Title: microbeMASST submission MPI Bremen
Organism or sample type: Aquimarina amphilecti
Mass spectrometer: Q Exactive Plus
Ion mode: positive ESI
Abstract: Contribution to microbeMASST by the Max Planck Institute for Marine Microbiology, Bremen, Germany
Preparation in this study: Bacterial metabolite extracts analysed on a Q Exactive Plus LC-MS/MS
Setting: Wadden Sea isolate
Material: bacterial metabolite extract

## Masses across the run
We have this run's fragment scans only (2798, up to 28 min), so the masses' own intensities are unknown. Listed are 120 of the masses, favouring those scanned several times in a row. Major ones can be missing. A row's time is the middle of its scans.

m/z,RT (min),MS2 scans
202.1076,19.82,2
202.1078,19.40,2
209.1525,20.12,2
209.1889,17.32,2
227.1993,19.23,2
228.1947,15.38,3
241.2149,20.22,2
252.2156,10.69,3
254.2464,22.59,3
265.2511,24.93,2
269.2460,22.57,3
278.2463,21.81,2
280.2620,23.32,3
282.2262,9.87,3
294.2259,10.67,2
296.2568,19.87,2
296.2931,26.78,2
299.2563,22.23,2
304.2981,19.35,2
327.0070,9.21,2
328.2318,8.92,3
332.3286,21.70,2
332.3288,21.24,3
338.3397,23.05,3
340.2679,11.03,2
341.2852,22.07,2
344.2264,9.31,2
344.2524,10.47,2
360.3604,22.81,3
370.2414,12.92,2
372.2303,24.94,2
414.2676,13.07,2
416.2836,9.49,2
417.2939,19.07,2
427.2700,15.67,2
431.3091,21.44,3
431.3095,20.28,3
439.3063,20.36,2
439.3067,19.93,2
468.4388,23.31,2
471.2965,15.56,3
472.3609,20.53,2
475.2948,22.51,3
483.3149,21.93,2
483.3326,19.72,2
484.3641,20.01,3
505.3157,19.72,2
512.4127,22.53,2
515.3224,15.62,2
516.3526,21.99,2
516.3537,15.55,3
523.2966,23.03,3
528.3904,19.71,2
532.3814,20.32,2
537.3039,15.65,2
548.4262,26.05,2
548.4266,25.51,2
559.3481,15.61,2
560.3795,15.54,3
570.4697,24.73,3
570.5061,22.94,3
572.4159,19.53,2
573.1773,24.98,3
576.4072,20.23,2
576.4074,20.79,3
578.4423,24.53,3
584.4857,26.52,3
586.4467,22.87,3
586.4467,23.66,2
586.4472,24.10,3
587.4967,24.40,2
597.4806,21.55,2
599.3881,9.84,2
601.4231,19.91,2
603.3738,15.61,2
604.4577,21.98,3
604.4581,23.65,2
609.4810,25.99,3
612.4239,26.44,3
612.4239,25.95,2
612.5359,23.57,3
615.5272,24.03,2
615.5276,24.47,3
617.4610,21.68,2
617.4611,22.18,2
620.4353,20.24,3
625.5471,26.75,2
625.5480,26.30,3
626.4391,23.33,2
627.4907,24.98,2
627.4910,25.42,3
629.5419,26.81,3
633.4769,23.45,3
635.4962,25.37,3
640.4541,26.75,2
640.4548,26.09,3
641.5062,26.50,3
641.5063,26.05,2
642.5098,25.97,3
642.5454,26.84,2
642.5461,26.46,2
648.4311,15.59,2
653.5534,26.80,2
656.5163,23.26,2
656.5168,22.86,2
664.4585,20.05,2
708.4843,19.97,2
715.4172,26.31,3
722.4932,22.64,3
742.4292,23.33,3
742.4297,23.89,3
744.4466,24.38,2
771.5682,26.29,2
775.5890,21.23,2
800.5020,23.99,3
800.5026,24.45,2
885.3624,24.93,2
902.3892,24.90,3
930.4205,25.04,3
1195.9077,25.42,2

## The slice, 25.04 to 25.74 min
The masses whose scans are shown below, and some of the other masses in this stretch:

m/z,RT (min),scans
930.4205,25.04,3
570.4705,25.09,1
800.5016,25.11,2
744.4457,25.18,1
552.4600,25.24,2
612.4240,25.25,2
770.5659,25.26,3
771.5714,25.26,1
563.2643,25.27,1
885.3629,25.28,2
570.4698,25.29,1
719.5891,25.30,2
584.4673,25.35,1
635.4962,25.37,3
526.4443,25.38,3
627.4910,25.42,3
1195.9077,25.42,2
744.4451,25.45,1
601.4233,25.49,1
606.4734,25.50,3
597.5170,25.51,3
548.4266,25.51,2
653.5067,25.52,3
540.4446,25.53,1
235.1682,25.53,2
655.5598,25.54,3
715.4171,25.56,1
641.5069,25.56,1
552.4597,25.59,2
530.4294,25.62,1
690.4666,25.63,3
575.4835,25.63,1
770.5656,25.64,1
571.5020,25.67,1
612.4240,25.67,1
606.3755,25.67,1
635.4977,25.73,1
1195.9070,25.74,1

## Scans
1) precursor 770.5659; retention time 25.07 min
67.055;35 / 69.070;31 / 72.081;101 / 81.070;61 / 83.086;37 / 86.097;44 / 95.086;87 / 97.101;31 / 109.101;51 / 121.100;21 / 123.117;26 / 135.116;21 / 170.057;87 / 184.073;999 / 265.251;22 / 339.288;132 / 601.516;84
Composition C43H81NO8P+; not identified further. Class: Glycerophospholipids.
Annotated peaks: m/z 72.081 C4H10N+ | m/z 81.070 C6H9+ | m/z 86.097 C5H12N+ | m/z 95.086 C7H11+ | m/z 109.101 C8H13+ | m/z 170.057 C4H13NO4P+ | m/z 184.073 C5H15NO4P+ | m/z 339.288 C21H39O3+

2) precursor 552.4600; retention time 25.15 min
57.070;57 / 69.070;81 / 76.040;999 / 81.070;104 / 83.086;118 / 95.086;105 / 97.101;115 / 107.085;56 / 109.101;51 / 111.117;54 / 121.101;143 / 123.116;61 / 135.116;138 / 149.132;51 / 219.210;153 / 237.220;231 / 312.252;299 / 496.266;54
Composition C33H62NO5+; not identified further.
Annotated peaks: m/z 57.070 C4H9+ | m/z 69.070 C5H9+ | m/z 76.040 C2H6NO2+ | m/z 81.070 C6H9+ | m/z 83.086 C6H11+ | m/z 95.086 C7H11+ | m/z 97.101 C7H13+ | m/z 107.085 C8H11+ | m/z 109.101 C8H13+ | m/z 111.117 C8H15+ | m/z 121.101 C9H13+ | m/z 123.116 C9H15+ | m/z 135.116 C10H15+ | m/z 149.132 C11H17+ | m/z 219.210 C16H27+ | m/z 237.220 C16H29O+ | m/z 312.252 C18H34NO3+

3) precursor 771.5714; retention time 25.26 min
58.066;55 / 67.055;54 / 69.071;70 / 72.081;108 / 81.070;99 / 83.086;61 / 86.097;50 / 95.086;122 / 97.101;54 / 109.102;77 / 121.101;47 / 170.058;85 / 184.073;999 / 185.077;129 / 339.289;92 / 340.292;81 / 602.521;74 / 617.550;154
Probably PE 38:3, C43H80NO8P, as [M+H]+. What was isolated is the M+1 isotope of that ion.

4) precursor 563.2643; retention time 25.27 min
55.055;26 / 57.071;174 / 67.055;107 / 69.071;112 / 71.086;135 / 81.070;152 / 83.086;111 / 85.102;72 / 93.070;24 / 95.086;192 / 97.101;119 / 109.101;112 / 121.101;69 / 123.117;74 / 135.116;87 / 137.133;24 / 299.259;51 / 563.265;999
Fragments with one fitting formula: 137.133 C10H17+, 135.116 C10H15+, 123.117 C9H15+, 121.101 C9H13+, 109.101 C8H13+, 97.101 C7H13+, 95.086 C7H11+, 93.070 C7H9+, 83.086 C6H11+, 81.070 C6H9+.

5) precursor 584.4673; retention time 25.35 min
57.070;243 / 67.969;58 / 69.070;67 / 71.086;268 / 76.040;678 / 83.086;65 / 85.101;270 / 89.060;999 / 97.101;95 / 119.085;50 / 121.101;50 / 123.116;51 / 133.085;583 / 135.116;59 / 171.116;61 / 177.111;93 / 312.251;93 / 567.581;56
Composition C30H66NO9+; not identified further.
Annotated peaks: m/z 57.070 C4H9+ | m/z 69.070 C5H9+ | m/z 71.086 C5H11+ | m/z 83.086 C6H11+ | m/z 85.101 C6H13+ | m/z 89.060 C4H9O2+ | m/z 97.101 C7H13+ | m/z 119.085 C9H11+ | m/z 121.101 C9H13+ | m/z 123.116 C9H15+ | m/z 133.085 C6H13O3+ | m/z 135.116 C10H15+ | m/z 171.116 C13H15+ | m/z 177.111 C8H17O4+

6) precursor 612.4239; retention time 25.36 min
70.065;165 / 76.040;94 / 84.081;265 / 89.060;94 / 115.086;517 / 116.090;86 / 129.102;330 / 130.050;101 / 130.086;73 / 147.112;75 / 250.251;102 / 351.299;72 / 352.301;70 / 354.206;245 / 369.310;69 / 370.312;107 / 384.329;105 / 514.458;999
Fragments with one fitting formula: 147.112 C6H15N2O2+, 130.086 C6H12NO2+, 130.050 C5H8NO3+, 129.102 C6H13N2O+, 115.086 C5H11N2O+, 89.060 C4H9O2+, 84.081 C5H10N+, 76.040 C2H6NO2+, 70.065 C4H8N+.

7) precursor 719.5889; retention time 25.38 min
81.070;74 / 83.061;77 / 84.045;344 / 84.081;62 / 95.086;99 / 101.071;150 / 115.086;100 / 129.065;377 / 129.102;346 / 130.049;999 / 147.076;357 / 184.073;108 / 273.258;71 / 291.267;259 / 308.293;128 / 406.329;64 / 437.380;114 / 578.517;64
Fragments with one fitting formula: 147.076 C5H11N2O3+, 130.049 C5H8NO3+, 129.102 C6H13N2O+, 129.065 C5H9N2O2+, 115.086 C5H11N2O+, 101.071 C4H9N2O+, 95.086 C7H11+, 84.081 C5H10N+, 84.045 C4H6NO+, 83.061 C4H7N2+, 81.070 C6H9+.

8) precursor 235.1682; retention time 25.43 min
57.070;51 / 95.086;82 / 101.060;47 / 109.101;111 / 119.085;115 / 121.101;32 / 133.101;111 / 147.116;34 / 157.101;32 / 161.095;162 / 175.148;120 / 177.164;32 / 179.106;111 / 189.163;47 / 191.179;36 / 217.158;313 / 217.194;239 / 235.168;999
Ion C15H23O2+, likely [M+H]+ of C15H22O2; structure open.
Annotated peaks: m/z 57.070 C4H9+ loss of C11H14O2 | m/z 95.086 C7H11+ loss of C8H12O2 | m/z 101.060 C5H9O2+ loss of C10H14 | m/z 109.101 C8H13+ loss of C7H10O2 | m/z 119.085 C9H11+ loss of C6H12O2 | m/z 121.101 C9H13+ loss of C6H10O2 | m/z 133.101 C10H13+ loss of C5H10O2 | m/z 147.116 C11H15+ loss of C4H8O2 | m/z 157.101 C12H13+ | m/z 161.095 C11H13O+ loss of C4H10O | m/z 175.148 C13H19+ loss of C2H4O2 | m/z 177.164 C13H21+ loss of C2H2O2 | m/z 179.106 C11H15O2+ loss of C4H8 | m/z 189.163 C14H21+ loss of CH2O2 | m/z 191.179 C14H23+ loss of CO2 | m/z 217.158 C15H21O+ loss of H2O | m/z 235.168 C15H23O2+ precursor

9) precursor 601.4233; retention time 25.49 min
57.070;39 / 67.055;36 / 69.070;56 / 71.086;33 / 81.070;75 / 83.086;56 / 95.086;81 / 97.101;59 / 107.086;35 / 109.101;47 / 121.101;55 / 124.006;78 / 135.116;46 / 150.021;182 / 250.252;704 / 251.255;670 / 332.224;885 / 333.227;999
Fragments with one fitting formula: 121.101 C9H13+, 97.101 C7H13+, 95.086 C7H11+, 83.086 C6H11+, 81.070 C6H9+, 69.070 C5H9+.

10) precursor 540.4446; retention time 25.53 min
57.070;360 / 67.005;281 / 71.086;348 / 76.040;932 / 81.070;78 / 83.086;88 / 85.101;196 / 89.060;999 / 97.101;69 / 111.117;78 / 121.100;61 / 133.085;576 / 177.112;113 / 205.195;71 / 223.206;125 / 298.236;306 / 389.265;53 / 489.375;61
Ion formula probably C28H62NO8+.
Annotated peaks: m/z 57.070 C4H9+ | m/z 71.086 C5H11+ | m/z 81.070 C6H9+ | m/z 83.086 C6H11+ | m/z 85.101 C6H13+ | m/z 97.101 C7H13+ | m/z 111.117 C8H15+ | m/z 121.100 C9H13+ | m/z 205.195 C15H25+ | m/z 223.206 C15H27O+

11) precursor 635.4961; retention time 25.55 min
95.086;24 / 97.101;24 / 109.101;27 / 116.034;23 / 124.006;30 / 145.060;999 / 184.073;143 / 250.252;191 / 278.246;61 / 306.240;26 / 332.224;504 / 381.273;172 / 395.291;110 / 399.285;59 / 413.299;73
Ion C35H68N2NaO6+, likely [M+Na]+ of C35H68N2O6; structure open. Class: Carboxylic acids and derivatives. This ion alone may not settle the call.
Annotated peaks: m/z 145.060 C5H9N2O3+ | m/z 250.252 C17H32N+ | m/z 278.246 C16H33NNaO+ | m/z 395.291 C22H39N2O4+ | m/z 399.285 C21H39N2O5+

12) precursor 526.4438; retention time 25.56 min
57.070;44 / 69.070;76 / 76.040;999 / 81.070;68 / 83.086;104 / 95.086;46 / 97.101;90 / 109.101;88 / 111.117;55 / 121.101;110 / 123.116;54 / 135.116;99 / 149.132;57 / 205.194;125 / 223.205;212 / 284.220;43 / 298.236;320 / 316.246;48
Composition C31H60NO5+; not identified further.
Annotated peaks: m/z 57.070 C4H9+ | m/z 69.070 C5H9+ | m/z 76.040 C2H6NO2+ | m/z 81.070 C6H9+ | m/z 83.086 C6H11+ | m/z 95.086 C7H11+ | m/z 97.101 C7H13+ | m/z 109.101 C8H13+ | m/z 111.117 C8H15+ | m/z 121.101 C9H13+ | m/z 123.116 C9H15+ | m/z 135.116 C10H15+ | m/z 149.132 C11H17+ | m/z 205.194 C15H25+ | m/z 223.205 C15H27O+ | m/z 298.236 C17H32NO3+

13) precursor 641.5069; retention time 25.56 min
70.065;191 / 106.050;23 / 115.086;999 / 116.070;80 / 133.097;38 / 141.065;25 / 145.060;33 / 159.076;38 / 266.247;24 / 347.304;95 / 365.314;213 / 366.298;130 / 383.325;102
[M+H]+ of C36H68N2O7; a weak lead is Topostin D (D640), CCCCCCCCCCCCCC(CC(=O)NCC(=O)NC(CO)C(=O)O)OC(=O)CCCCCCCCCCCC(C)C or something close to it. Class: Carboxylic acids and derivatives.
Annotated peaks: m/z 70.065 C4H8N+ | m/z 115.086 C5H11N2O+ | m/z 116.070 C5H10NO2+ | m/z 347.304 C22H39N2O+ | m/z 365.314 C22H41N2O2+ | m/z 366.298 C22H40NO3+ | m/z 383.325 C22H43N2O3+

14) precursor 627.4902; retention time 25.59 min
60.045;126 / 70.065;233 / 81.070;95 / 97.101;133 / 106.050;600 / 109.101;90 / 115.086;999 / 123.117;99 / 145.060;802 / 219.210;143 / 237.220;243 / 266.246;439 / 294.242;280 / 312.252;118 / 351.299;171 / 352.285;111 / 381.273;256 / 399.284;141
Ion C35H67N2O7+, likely [M+H]+ of C35H66N2O7; structure open.
Annotated peaks: m/z 60.045 C2H6NO+ | m/z 70.065 C4H8N+ | m/z 81.070 C6H9+ | m/z 97.101 C7H13+ | m/z 106.050 C3H8NO3+ | m/z 109.101 C8H13+ | m/z 115.086 C5H11N2O+ | m/z 123.117 C9H15+ | m/z 145.060 C5H9N2O3+ | m/z 219.210 C16H27+ | m/z 237.220 C16H29O+ | m/z 266.246 C17H32NO+ | m/z 294.242 C18H32NO2+ | m/z 312.252 C18H34NO3+ | m/z 351.299 C21H39N2O2+ | m/z 352.285 C21H38NO3+ | m/z 381.273 C21H37N2O4+ | m/z 399.284 C21H39N2O5+
Structure candidates for C35H66N2O7 [M+H]+, most likely first: NAGlySer 14:0/16:0, CCCCCCCCCCCCCC(=O)OC(CCCCCCCC)CCCCCCC(=O)NCC(=O)NC(CO)C(=O)O (0.09) | CC(C)CCCCCCCCCCC(=O)OC(CCCCCCCCCCC(C)C)CC(=O)NCC(=O)NC(CO)C(=O)O (in silico) (0.05) | CCCCCCCCCCCCCC(=O)OC(CCCCCCCCCCCCC)CC(=O)NCC(=O)NC(CO)C(=O)O (in silico) (0.03) | other (0.83)

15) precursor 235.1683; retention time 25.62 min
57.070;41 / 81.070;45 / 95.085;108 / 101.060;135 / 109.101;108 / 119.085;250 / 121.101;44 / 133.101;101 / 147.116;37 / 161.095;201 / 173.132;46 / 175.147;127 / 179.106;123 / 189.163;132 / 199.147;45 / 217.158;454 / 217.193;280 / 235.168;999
Ion C15H23O2+, likely [M+H]+ of C15H22O2; structure open.
Annotated peaks: m/z 57.070 C4H9+ loss of C11H14O2 | m/z 81.070 C6H9+ loss of C9H14O2 | m/z 95.085 C7H11+ loss of C8H12O2 | m/z 101.060 C5H9O2+ loss of C10H14 | m/z 109.101 C8H13+ loss of C7H10O2 | m/z 119.085 C9H11+ loss of C6H12O2 | m/z 121.101 C9H13+ loss of C6H10O2 | m/z 133.101 C10H13+ loss of C5H10O2 | m/z 147.116 C11H15+ loss of C4H8O2 | m/z 161.095 C11H13O+ loss of C4H10O | m/z 173.132 C13H17+ loss of C2H6O2 | m/z 175.147 C13H19+ loss of C2H4O2 | m/z 179.106 C11H15O2+ loss of C4H8 | m/z 189.163 C14H21+ loss of CH2O2 | m/z 199.147 C15H19+ loss of 2 H2O | m/z 217.158 C15H21O+ loss of H2O | m/z 235.168 C15H23O2+ precursor

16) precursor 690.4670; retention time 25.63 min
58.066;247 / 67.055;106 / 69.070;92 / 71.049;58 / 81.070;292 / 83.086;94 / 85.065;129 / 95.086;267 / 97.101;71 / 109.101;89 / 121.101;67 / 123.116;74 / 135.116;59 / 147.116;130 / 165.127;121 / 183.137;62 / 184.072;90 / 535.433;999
Ion C36H69NO9P+, likely [M+H]+ of C36H68NO9P; structure open. Class: Glycerophospholipids.
Annotated peaks: m/z 58.066 C3H8N+ | m/z 67.055 C5H7+ | m/z 69.070 C5H9+ | m/z 71.049 C4H7O+ | m/z 81.070 C6H9+ | m/z 83.086 C6H11+ | m/z 85.065 C5H9O+ | m/z 95.086 C7H11+ | m/z 97.101 C7H13+ | m/z 109.101 C8H13+ | m/z 121.101 C9H13+ | m/z 123.116 C9H15+ | m/z 135.116 C10H15+ | m/z 147.116 C11H15+ | m/z 165.127 C11H17O+ | m/z 183.137 C11H19O2+ | m/z 184.072 C5H15NO4P+ | m/z 535.433 C33H59O5+ loss of C3H10NO4P

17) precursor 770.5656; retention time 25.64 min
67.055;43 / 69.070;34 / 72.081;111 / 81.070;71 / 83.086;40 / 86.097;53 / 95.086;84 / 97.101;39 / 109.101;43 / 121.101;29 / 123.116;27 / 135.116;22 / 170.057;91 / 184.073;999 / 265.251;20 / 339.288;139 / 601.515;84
Composition C43H81NO8P+; not identified further.
Annotated peaks: m/z 67.055 C5H7+ | m/z 72.081 C4H10N+ | m/z 81.070 C6H9+ | m/z 83.086 C6H11+ | m/z 86.097 C5H12N+ | m/z 95.086 C7H11+ | m/z 109.101 C8H13+ | m/z 170.057 C4H13NO4P+ | m/z 184.073 C5H15NO4P+ | m/z 339.288 C21H39O3+

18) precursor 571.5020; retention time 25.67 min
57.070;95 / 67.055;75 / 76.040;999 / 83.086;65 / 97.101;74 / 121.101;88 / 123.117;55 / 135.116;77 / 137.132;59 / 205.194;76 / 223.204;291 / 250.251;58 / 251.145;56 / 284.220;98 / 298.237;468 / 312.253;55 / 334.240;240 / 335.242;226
Ion C33H67N2O5+, likely [M+NH4]+ of C33H63NO5; structure open. Class: Carboxylic acids and derivatives. This scan alone may not settle the call.
Annotated peaks: m/z 57.070 C4H9+ | m/z 67.055 C5H7+ | m/z 76.040 C2H6NO2+ | m/z 83.086 C6H11+ | m/z 97.101 C7H13+ | m/z 121.101 C9H13+ | m/z 123.117 C9H15+ | m/z 135.116 C10H15+ | m/z 137.132 C10H17+ | m/z 205.194 C15H25+ | m/z 298.237 C17H32NO3+ | m/z 312.253 C18H34NO3+

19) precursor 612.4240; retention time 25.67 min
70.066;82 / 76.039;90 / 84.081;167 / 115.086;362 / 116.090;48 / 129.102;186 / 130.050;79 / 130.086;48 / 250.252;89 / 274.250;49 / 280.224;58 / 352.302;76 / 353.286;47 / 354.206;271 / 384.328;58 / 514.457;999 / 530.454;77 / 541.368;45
Fragments with one fitting formula: 130.050 C5H8NO3+, 129.102 C6H13N2O+, 115.086 C5H11N2O+, 84.081 C5H10N+, 76.039 C2H6NO2+, 70.066 C4H8N+.

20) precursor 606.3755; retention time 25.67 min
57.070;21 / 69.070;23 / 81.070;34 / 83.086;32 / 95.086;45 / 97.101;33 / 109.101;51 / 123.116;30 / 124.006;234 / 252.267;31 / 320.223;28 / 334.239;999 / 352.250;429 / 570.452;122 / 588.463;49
Composition C30H57NO9P+; not identified further. This scan alone may not settle the call.

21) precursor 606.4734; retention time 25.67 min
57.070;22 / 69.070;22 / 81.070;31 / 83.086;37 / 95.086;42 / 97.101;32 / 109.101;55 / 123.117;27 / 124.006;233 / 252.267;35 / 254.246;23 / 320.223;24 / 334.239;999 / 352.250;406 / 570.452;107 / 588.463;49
Ion C33H68NO6S+, likely [M+H]+ of C33H67NO6S; structure open.
Annotated peaks: m/z 95.086 C7H11+ | m/z 109.101 C8H13+ | m/z 124.006 C2H6NO3S+ | m/z 334.239 C17H36NO3S+ | m/z 352.250 C17H38NO4S+ | m/z 570.452 C33H64NO4S+ loss of 2 H2O | m/z 588.463 C33H66NO5S+ loss of H2O
Structure candidates for C33H67NO6S [M+H]+, most likely first: CC(C)CCCCCCCCCCCC(O)C(=O)NC(CS(=O)(=O)O)C(O)CCCCCCCCCCCC(C)C (in silico) (0.07) | CCCCCCCCCCCCCCC(O)C(=O)NC(CS(=O)(=O)O)C(O)CCCCCCCCCCCCCC (0.04) | other (0.89)

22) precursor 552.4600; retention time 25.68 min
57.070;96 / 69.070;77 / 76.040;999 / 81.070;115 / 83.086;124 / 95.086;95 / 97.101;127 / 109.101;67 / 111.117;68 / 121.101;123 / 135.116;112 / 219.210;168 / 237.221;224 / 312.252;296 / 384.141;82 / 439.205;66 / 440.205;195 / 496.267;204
Ion C33H62NO5+, likely [M+H]+ of C33H61NO5; structure open.
Annotated peaks: m/z 57.070 C4H9+ | m/z 69.070 C5H9+ | m/z 76.040 C2H6NO2+ | m/z 81.070 C6H9+ | m/z 83.086 C6H11+ | m/z 95.086 C7H11+ | m/z 97.101 C7H13+ | m/z 109.101 C8H13+ | m/z 111.117 C8H15+ | m/z 121.101 C9H13+ | m/z 135.116 C10H15+ | m/z 219.210 C16H27+ | m/z 237.221 C16H29O+ | m/z 312.252 C18H34NO3+
Structure candidates for C33H61NO5 [M+H]+, most likely first: CC(C)CCCCCCCC=CCCC(=O)OC(CCCCCCCCCCC(C)C)CC(=O)NCC(=O)O (0.18) | 2-[8-[(Z)-pentadec-9-enoyl]oxyhexadecanoylamino]acetic acid, CCCCCC=CCCCCCCCC(=O)OC(CCCCCCCC)CCCCCCC(=O)NCC(=O)O (0.06) | 2-[8-[(Z)-hexadec-9-enoyl]oxypentadecanoylamino]acetic acid, CCCCCCC=CCCCCCCCC(=O)OC(CCCCCCC)CCCCCCC(=O)NCC(=O)O (0.03) | other (0.73)

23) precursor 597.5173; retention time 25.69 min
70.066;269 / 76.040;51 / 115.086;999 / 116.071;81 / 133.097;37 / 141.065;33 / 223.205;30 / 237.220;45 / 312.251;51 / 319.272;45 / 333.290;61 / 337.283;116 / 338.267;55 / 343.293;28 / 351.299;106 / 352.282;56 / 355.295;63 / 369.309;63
Ion C35H69N2O5+, likely [M+H]+ of C35H68N2O5; structure open.
Annotated peaks: m/z 70.066 C4H8N+ | m/z 76.040 C2H6NO2+ | m/z 115.086 C5H11N2O+ | m/z 116.071 C5H10NO2+ | m/z 237.220 C16H29O+ | m/z 337.283 C20H37N2O2+ | m/z 355.295 C20H39N2O3+
Structure candidates for C35H68N2O5 [M+H]+, most likely first: CCCCCCCCCCCCC(CC(=O)NC(CCCN)C(=O)O)OC(=O)CCCCCCCCCCCC(C)C (in silico) (0.10) | CC(C)CCCCCCCCCCCC(=O)OC(CCCCCCCCCC(C)C)CC(=O)NC(CCCN)C(=O)O (in silico) (0.05) | CCCCCCCCCCCCCCC(=O)OC(CCCCCCC)CCCCCCC(=O)NC(CCCN)C(=O)O (0.03) | 5-amino-2-(9-undecanoyloxynonadecanoylamino)pentanoic acid, CCCCCCCCCCC(=O)OC(CCCCCCCCCC)CCCCCCCC(=O)NC(CCCN)C(=O)O (0.03) | other (0.79)

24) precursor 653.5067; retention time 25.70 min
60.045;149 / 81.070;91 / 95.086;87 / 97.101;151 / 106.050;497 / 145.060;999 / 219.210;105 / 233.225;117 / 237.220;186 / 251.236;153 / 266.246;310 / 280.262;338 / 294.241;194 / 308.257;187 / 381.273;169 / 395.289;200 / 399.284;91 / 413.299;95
Ion C37H69N2O7+, likely [M+H]+ of C37H68N2O7; structure open. Class: Carboxylic acids and derivatives.
Annotated peaks: m/z 60.045 C2H6NO+ | m/z 81.070 C6H9+ | m/z 95.086 C7H11+ | m/z 97.101 C7H13+ | m/z 106.050 C3H8NO3+ | m/z 145.060 C5H9N2O3+ | m/z 219.210 C16H27+ | m/z 233.225 C17H29+ | m/z 237.220 C16H29O+ | m/z 251.236 C17H31O+ | m/z 266.246 C17H32NO+ | m/z 280.262 C18H34NO+ | m/z 294.241 C18H32NO2+ | m/z 308.257 C19H34NO2+ | m/z 381.273 C21H37N2O4+ | m/z 395.289 C22H39N2O4+ | m/z 399.284 C21H39N2O5+ | m/z 413.299 C22H41N2O5+
Structure candidates for C37H68N2O7 [M+H]+, most likely first: CC(C)CCCCCCCC=CCCC(=O)OC(CCCCCCCCCCCC(C)C)CC(=O)NCC(=O)NC(CO)C(=O)O (0.20) | CCCCCCC=CCCCCCCCC(=O)OC(CCCCCCCC)CCCCCCC(=O)NCC(=O)NC(CO)C(=O)O (0.16) | other (0.64)

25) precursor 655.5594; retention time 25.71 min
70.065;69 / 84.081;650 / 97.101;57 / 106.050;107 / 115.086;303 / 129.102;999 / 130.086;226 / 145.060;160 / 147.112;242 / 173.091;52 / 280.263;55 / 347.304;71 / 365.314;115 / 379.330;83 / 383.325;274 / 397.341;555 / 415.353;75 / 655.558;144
Ion C38H75N2O6+, likely [M+H]+ of C38H74N2O6; structure open.
Annotated peaks: m/z 70.065 C4H8N+ | m/z 84.081 C5H10N+ | m/z 97.101 C7H13+ | m/z 106.050 C3H8NO3+ | m/z 115.086 C5H11N2O+ | m/z 129.102 C6H13N2O+ | m/z 130.086 C6H12NO2+ | m/z 145.060 C5H9N2O3+ | m/z 147.112 C6H15N2O2+ | m/z 173.091 C7H13N2O3+ | m/z 280.263 C18H34NO+ | m/z 347.304 C22H39N2O+ | m/z 365.314 C22H41N2O2+ | m/z 383.325 C22H43N2O3+ | m/z 397.341 C23H45N2O3+ | m/z 415.353 C23H47N2O4+ | m/z 655.558 C38H75N2O6+ precursor
Structure candidates for C38H74N2O6 [M+H]+, most likely first: CC(C)CCCCCCCCCCCC(CC(=O)NC(CCCCN)C(=O)O)OC(=O)CC(O)CCCCCCCCCC(C)C (in silico) (0.12) | CC(C)CCCCCCCCCCCC(O)CC(=O)NC(CCCCN)C(=O)OC(CCCCCCCCCC(C)C)CC(=O)O (in silico) (0.04) | other (0.84)

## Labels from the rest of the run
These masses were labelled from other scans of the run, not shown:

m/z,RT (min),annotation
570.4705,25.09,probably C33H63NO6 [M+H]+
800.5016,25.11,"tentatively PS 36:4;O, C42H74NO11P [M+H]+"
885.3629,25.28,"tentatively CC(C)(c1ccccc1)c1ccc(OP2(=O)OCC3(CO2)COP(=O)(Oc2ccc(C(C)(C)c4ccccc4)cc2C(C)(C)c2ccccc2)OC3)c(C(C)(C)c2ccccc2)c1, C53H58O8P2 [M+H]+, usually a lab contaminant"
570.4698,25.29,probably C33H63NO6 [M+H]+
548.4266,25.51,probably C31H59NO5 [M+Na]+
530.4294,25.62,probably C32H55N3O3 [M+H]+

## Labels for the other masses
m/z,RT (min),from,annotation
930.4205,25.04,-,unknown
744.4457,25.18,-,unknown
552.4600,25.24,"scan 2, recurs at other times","C33H62NO5+ (perhaps background, or a peak's tail)"
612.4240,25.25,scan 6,unknown
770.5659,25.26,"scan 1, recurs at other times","C43H81NO8P+ (perhaps background, or a peak's tail)"
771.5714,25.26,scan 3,perhaps an isotope peak of C43H81NO8P+
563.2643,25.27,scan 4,unknown
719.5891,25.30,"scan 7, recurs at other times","unknown (perhaps background, or a peak's tail)"
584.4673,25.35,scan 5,C30H66NO9+
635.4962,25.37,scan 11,probably C35H68N2O6 [M+Na]+
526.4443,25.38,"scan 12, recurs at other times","C31H60NO5+ (perhaps background, or a peak's tail)"
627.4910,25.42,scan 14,probably C35H66N2O7 [M+H]+
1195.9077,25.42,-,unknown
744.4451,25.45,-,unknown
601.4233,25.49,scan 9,unknown
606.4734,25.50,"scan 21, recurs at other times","probably C33H67NO6S [M+H]+ (perhaps background, or a peak's tail)"
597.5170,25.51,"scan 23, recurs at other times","probably C35H68N2O5 [M+H]+ (perhaps background, or a peak's tail)"
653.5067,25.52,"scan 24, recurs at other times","probably C37H68N2O7 [M+H]+ (perhaps background, or a peak's tail)"
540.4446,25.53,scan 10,tentatively C28H62NO8+
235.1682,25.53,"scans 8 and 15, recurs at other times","probably C15H22O2 [M+H]+ (perhaps background, or a peak's tail)"
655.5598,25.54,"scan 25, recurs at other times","probably C38H74N2O6 [M+H]+ (perhaps background, or a peak's tail)"
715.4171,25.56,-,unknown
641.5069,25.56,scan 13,"tentatively Topostin D (D640) or an isomer, C36H68N2O7 [M+H]+"
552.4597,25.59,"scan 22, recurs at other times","probably C33H61NO5 [M+H]+ (perhaps background, or a peak's tail)"
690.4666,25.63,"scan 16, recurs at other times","probably C36H68NO9P [M+H]+ (perhaps background, or a peak's tail)"
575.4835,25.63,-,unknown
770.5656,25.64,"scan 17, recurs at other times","C43H81NO8P+ (perhaps background, or a peak's tail)"
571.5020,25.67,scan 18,probably C33H63NO5 [M+NH4]+
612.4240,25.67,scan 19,unknown
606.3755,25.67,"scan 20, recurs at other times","probably C30H57NO9P+ (perhaps background, or a peak's tail)"
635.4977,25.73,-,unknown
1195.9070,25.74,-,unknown